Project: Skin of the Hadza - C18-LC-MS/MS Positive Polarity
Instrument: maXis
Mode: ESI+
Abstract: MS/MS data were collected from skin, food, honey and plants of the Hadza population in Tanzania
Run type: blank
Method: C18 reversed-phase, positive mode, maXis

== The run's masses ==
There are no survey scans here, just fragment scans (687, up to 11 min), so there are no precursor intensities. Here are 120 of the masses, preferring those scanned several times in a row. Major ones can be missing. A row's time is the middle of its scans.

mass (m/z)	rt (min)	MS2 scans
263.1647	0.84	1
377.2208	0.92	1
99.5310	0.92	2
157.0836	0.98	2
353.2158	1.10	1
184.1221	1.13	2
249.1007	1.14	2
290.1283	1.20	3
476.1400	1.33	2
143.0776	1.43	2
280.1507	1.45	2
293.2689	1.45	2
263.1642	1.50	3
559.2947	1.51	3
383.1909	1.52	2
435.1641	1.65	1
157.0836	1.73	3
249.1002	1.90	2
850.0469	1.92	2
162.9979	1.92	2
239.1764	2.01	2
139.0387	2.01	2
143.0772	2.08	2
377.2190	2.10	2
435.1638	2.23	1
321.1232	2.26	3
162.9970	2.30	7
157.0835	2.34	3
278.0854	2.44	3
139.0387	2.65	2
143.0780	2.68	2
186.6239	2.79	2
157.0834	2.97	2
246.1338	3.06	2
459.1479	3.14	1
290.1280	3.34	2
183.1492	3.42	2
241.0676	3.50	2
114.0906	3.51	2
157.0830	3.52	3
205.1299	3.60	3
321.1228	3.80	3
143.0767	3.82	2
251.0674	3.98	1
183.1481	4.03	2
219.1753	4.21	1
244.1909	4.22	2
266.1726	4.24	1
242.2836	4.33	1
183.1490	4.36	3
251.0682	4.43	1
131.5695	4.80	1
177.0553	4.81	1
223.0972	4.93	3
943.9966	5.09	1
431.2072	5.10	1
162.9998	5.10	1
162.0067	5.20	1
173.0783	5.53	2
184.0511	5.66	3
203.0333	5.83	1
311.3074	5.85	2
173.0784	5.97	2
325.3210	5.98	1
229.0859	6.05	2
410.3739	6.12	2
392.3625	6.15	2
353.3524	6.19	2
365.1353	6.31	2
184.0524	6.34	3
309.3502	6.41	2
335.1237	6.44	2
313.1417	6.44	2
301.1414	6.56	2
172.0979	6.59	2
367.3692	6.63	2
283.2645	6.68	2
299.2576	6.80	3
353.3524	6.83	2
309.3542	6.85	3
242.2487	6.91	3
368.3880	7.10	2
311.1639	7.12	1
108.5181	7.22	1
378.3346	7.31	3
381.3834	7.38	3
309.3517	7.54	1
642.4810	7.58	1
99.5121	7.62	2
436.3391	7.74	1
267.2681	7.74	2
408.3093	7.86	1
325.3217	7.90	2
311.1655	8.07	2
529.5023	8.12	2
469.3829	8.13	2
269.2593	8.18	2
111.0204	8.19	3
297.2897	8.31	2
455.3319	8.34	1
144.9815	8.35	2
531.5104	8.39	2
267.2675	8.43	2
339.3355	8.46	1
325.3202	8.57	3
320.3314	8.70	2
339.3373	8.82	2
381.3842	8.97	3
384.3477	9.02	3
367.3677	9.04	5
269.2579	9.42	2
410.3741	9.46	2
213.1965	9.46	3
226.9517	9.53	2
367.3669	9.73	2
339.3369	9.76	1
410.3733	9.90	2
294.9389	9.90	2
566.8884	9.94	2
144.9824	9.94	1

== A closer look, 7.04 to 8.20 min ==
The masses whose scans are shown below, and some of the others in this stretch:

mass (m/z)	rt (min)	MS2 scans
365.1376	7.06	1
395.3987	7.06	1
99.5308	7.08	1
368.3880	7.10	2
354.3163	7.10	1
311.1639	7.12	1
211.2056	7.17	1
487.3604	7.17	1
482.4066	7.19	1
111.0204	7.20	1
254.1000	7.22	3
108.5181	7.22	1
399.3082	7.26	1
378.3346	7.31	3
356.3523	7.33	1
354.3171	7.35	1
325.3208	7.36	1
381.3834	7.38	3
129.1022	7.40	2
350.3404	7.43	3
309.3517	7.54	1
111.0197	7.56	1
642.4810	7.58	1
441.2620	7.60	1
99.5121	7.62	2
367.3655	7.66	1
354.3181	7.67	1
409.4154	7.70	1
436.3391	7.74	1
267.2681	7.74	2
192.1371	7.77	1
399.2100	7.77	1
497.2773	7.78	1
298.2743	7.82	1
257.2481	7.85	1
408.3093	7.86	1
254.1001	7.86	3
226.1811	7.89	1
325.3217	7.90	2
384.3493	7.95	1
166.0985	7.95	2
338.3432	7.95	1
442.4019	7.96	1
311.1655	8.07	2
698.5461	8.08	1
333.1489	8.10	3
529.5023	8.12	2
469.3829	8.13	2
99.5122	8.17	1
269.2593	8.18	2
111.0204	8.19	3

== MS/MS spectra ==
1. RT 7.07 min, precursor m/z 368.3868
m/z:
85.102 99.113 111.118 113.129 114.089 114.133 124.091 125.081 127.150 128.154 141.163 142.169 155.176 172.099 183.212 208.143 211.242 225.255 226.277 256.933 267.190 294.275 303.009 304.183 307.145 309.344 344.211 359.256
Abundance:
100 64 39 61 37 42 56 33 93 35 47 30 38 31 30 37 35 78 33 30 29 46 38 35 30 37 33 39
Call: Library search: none. No confident formula. By mass alone: 141.163 C10H21+, 111.118 C8H15+, 85.102 C6H13+.

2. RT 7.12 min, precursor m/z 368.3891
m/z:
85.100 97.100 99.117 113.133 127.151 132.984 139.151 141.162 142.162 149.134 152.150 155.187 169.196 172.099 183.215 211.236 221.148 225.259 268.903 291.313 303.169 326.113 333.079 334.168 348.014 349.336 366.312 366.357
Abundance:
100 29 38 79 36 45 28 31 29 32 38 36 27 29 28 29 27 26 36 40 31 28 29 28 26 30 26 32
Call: Ion formula probably C24H50NO+. Much of the strong signal is not assigned to this ion.

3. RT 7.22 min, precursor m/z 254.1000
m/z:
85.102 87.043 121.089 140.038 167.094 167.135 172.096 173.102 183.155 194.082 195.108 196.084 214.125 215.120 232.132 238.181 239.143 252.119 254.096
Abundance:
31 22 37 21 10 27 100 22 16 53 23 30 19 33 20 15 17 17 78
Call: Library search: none. No confident formula. By mass alone: 173.102 C6H13N4O2+, 85.102 C6H13+.

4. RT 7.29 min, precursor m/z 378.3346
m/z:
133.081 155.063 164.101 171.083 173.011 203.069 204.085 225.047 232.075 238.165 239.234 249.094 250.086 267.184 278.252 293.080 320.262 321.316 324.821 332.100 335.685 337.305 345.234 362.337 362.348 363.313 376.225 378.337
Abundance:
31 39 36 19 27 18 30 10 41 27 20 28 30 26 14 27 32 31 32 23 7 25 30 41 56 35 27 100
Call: Ion formula probably C22H45NNaO2+. This ion alone may not settle the call. Much of the strong signal is not assigned to this ion.

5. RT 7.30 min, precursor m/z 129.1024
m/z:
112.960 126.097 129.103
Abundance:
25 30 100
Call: Ion formula probably C6H13N2O+. A better scan would help confirm this.

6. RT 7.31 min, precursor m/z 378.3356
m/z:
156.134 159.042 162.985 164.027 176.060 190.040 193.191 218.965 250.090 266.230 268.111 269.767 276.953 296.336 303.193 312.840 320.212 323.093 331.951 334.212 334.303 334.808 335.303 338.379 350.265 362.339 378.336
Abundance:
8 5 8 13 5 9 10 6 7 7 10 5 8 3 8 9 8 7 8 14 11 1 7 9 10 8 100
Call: Composition C22H45NNaO2+; not identified further. This ion alone may not settle the call.

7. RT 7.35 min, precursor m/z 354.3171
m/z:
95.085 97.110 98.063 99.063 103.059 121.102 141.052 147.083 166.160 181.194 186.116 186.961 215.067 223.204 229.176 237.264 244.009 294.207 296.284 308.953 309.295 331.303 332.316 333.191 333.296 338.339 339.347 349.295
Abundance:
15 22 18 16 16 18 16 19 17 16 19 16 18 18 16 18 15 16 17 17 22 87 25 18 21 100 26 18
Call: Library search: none. No confident formula. Neutral losses: CH3NO to 309.295. By mass alone: 166.160 C11H20N+, 121.102 C9H13+.

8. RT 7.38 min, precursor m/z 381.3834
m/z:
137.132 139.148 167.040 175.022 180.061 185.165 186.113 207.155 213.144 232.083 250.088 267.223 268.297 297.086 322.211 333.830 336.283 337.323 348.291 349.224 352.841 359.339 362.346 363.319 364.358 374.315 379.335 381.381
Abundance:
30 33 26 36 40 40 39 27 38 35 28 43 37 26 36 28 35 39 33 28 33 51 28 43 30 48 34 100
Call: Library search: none. No confident formula. Neutral losses: NH3 to 364.358. By mass alone: 139.148 C10H19+.

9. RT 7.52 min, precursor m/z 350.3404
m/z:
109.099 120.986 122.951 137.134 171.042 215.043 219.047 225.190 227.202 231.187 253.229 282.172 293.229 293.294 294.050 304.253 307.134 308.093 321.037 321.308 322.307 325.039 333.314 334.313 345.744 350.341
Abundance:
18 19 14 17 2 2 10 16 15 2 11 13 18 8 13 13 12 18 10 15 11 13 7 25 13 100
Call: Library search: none. No confident formula. Neutral losses: NH3 to 333.314. By mass alone: 137.134 C10H17+.

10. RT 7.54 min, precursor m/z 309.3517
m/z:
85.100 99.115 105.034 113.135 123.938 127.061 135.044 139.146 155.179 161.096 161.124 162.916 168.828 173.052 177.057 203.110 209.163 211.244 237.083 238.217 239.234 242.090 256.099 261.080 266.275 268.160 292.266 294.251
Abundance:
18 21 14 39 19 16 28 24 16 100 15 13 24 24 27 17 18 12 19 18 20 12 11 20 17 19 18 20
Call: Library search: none. No confident formula. By mass alone: 155.179 C11H23+, 85.100 C6H13+.

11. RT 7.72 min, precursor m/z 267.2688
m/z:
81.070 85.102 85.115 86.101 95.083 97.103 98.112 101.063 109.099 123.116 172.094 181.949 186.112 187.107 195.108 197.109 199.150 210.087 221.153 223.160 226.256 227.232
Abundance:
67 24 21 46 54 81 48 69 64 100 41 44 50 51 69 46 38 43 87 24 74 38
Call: Ion formula probably C18H35O+. Much of the strong signal is not assigned to this ion.

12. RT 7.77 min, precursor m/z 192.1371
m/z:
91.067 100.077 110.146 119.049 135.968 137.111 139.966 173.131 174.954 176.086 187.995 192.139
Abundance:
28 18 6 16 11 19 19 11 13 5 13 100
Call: Composition C12H18NO+; not identified further. A better scan would help confirm this.

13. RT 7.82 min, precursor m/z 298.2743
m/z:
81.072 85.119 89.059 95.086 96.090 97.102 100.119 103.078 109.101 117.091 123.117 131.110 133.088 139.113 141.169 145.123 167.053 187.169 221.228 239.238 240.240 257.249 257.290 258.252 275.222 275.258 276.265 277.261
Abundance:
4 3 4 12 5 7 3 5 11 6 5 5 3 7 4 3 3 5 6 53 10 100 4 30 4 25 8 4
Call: Composition C18H36NO2+; not identified further.
Peak assignments: 95.086 C7H11+; 97.102 C7H13+; 109.101 C8H13+; 117.091 C6H13O2+; 123.117 C9H15+; 139.113 C9H15O+; 187.169 C11H23O2+; 221.228 C16H29+ loss of C2H7NO2; 239.238 C16H31O+ loss of C2H5NO; 257.249 C16H33O2+ loss of C2H3N

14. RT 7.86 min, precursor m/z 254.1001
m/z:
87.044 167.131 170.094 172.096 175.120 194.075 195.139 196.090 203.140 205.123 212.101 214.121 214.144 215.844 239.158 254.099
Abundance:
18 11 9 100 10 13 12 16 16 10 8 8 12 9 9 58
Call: C10H17NNaO5+; most likely C10H17NO5 as [M+Na]+. No structure assigned. Likely class: Carboxylic acids and derivatives. A better scan would help confirm this.
Chance of each structure for C10H17NO5 [M+Na]+: 2-[acetyl(2-acetyloxyethyl)amino]ethyl acetate, CC(=O)OCCN(CCOC(C)=O)C(C)=O: 34%; (2-acetamido-3-acetyloxybutyl) acetate, CC(=O)NC(COC(C)=O)C(C)OC(C)=O: 3%; other: 63%
Peak assignments: 87.044 C4H7O2+; 254.099 C10H17NNaO5+ precursor

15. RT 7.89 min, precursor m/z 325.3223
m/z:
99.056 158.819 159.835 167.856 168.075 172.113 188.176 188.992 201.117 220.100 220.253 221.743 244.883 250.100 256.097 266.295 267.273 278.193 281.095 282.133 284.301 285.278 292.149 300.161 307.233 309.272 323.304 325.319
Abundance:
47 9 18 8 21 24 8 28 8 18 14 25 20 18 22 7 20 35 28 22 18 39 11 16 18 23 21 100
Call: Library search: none. No confident formula. By mass alone: 99.056 C4H7N2O+.

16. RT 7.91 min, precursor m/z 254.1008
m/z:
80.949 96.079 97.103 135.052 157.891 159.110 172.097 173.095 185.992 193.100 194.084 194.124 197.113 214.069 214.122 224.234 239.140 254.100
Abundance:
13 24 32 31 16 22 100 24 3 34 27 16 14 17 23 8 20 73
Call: Ion formula probably C10H17NNaO5+. A better scan would help confirm this.

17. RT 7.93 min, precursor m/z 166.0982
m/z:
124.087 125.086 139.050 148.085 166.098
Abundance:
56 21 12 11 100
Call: C8H12N3O+; most likely C8H11N3O as [M+H]+. No structure assigned.
Chance of each structure for C8H11N3O [M+H]+: CC(=O)Nc1ccc(C)c(N)n1 (in silico): 7%; CC(=O)Nc1cc(C)cc(N)n1 (in silico): 5%; CC(=O)Nc1nc(N)ccc1C (in silico): 5%; other: 83%
Peak assignments: 124.087 C6H10N3+ loss of C2H2O; 166.098 C8H12N3O+ precursor

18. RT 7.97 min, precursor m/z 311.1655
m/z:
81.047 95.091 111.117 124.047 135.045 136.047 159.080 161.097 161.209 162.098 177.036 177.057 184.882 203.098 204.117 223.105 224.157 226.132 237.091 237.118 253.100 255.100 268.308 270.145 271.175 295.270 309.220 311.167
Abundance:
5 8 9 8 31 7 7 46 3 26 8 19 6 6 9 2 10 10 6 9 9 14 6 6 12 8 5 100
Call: [M+H]+ of C20H22O3; best candidate, uncertain: Avobenzone, COc1ccc(C(=O)CC(=O)c2ccc(C(C)(C)C)cc2)cc1.

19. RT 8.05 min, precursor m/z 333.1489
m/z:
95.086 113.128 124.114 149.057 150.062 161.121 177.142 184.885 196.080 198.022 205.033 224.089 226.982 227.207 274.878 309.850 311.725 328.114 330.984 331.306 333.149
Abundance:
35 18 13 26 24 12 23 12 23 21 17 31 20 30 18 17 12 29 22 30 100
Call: Ion formula probably C20H22NaO3+. This ion alone may not settle the call. Much of the strong signal is not assigned to this ion.

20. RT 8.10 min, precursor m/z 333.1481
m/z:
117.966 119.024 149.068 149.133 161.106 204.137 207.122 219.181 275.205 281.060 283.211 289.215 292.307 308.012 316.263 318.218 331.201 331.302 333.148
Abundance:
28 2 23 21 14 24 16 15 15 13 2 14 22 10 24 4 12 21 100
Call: Composition C20H22NaO3+; not identified further. This ion alone may not settle the call. Much of the strong signal is not assigned to this ion.

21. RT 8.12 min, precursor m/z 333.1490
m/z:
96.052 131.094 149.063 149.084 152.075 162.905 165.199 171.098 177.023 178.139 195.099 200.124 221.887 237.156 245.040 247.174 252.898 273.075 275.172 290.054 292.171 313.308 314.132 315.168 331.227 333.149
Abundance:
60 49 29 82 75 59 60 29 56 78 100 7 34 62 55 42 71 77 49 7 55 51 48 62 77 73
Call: Composition C20H22NaO3+; not identified further. This ion alone may not settle the call. Much of the strong signal is not assigned to this ion.

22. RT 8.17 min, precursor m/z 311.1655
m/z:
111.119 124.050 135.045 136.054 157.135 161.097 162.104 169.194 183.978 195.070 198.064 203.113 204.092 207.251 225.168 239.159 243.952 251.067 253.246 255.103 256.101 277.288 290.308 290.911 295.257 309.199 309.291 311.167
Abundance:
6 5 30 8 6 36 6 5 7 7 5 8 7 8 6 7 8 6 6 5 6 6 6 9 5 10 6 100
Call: [M+H]+ of C20H22O3; best candidate, uncertain: Avobenzone, COc1ccc(C(=O)CC(=O)c2ccc(C(C)(C)C)cc2)cc1.

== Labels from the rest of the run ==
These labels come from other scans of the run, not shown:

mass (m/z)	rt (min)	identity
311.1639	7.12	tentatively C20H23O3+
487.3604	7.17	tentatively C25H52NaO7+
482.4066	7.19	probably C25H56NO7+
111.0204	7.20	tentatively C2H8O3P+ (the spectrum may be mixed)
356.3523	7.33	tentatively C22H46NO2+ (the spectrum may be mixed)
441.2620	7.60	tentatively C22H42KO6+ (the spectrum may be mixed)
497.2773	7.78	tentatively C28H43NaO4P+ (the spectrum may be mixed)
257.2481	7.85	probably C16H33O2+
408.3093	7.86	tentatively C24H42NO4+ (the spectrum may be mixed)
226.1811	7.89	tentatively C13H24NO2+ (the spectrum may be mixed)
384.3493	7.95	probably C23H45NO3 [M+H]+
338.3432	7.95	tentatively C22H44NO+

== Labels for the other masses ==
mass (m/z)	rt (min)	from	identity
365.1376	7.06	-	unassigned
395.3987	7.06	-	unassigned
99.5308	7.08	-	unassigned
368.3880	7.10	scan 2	tentatively C24H50NO+ (the spectrum may be mixed)
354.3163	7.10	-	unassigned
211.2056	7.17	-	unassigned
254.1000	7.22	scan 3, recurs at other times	unassigned (perhaps background, or a peak's tail)
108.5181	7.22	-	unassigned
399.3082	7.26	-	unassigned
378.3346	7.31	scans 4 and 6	tentatively C22H45NNaO2+ (the spectrum may be mixed)
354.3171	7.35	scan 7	unassigned
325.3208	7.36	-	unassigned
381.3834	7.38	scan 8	unassigned
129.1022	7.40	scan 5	tentatively C6H13N2O+
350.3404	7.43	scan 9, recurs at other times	unassigned (perhaps background, or a peak's tail)
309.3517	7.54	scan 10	unassigned
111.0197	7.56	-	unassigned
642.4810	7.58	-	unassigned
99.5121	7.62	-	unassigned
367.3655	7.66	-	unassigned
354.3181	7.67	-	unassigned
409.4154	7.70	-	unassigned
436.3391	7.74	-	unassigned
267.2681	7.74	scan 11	tentatively C18H35O+ (the spectrum may be mixed)
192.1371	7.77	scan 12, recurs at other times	probably C12H18NO+ (perhaps background, or a peak's tail)
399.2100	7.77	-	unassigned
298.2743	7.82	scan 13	C18H36NO2+
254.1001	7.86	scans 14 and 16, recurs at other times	probably C10H17NO5 [M+Na]+ (perhaps background, or a peak's tail)
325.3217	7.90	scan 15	unassigned
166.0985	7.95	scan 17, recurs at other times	probably C8H11N3O [M+H]+ (perhaps background, or a peak's tail)
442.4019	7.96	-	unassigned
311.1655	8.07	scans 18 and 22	tentatively Avobenzone, C20H22O3 [M+H]+
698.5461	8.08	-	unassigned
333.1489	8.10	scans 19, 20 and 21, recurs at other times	tentatively C20H22NaO3+ (the spectrum may be mixed) (perhaps background, or a peak's tail)
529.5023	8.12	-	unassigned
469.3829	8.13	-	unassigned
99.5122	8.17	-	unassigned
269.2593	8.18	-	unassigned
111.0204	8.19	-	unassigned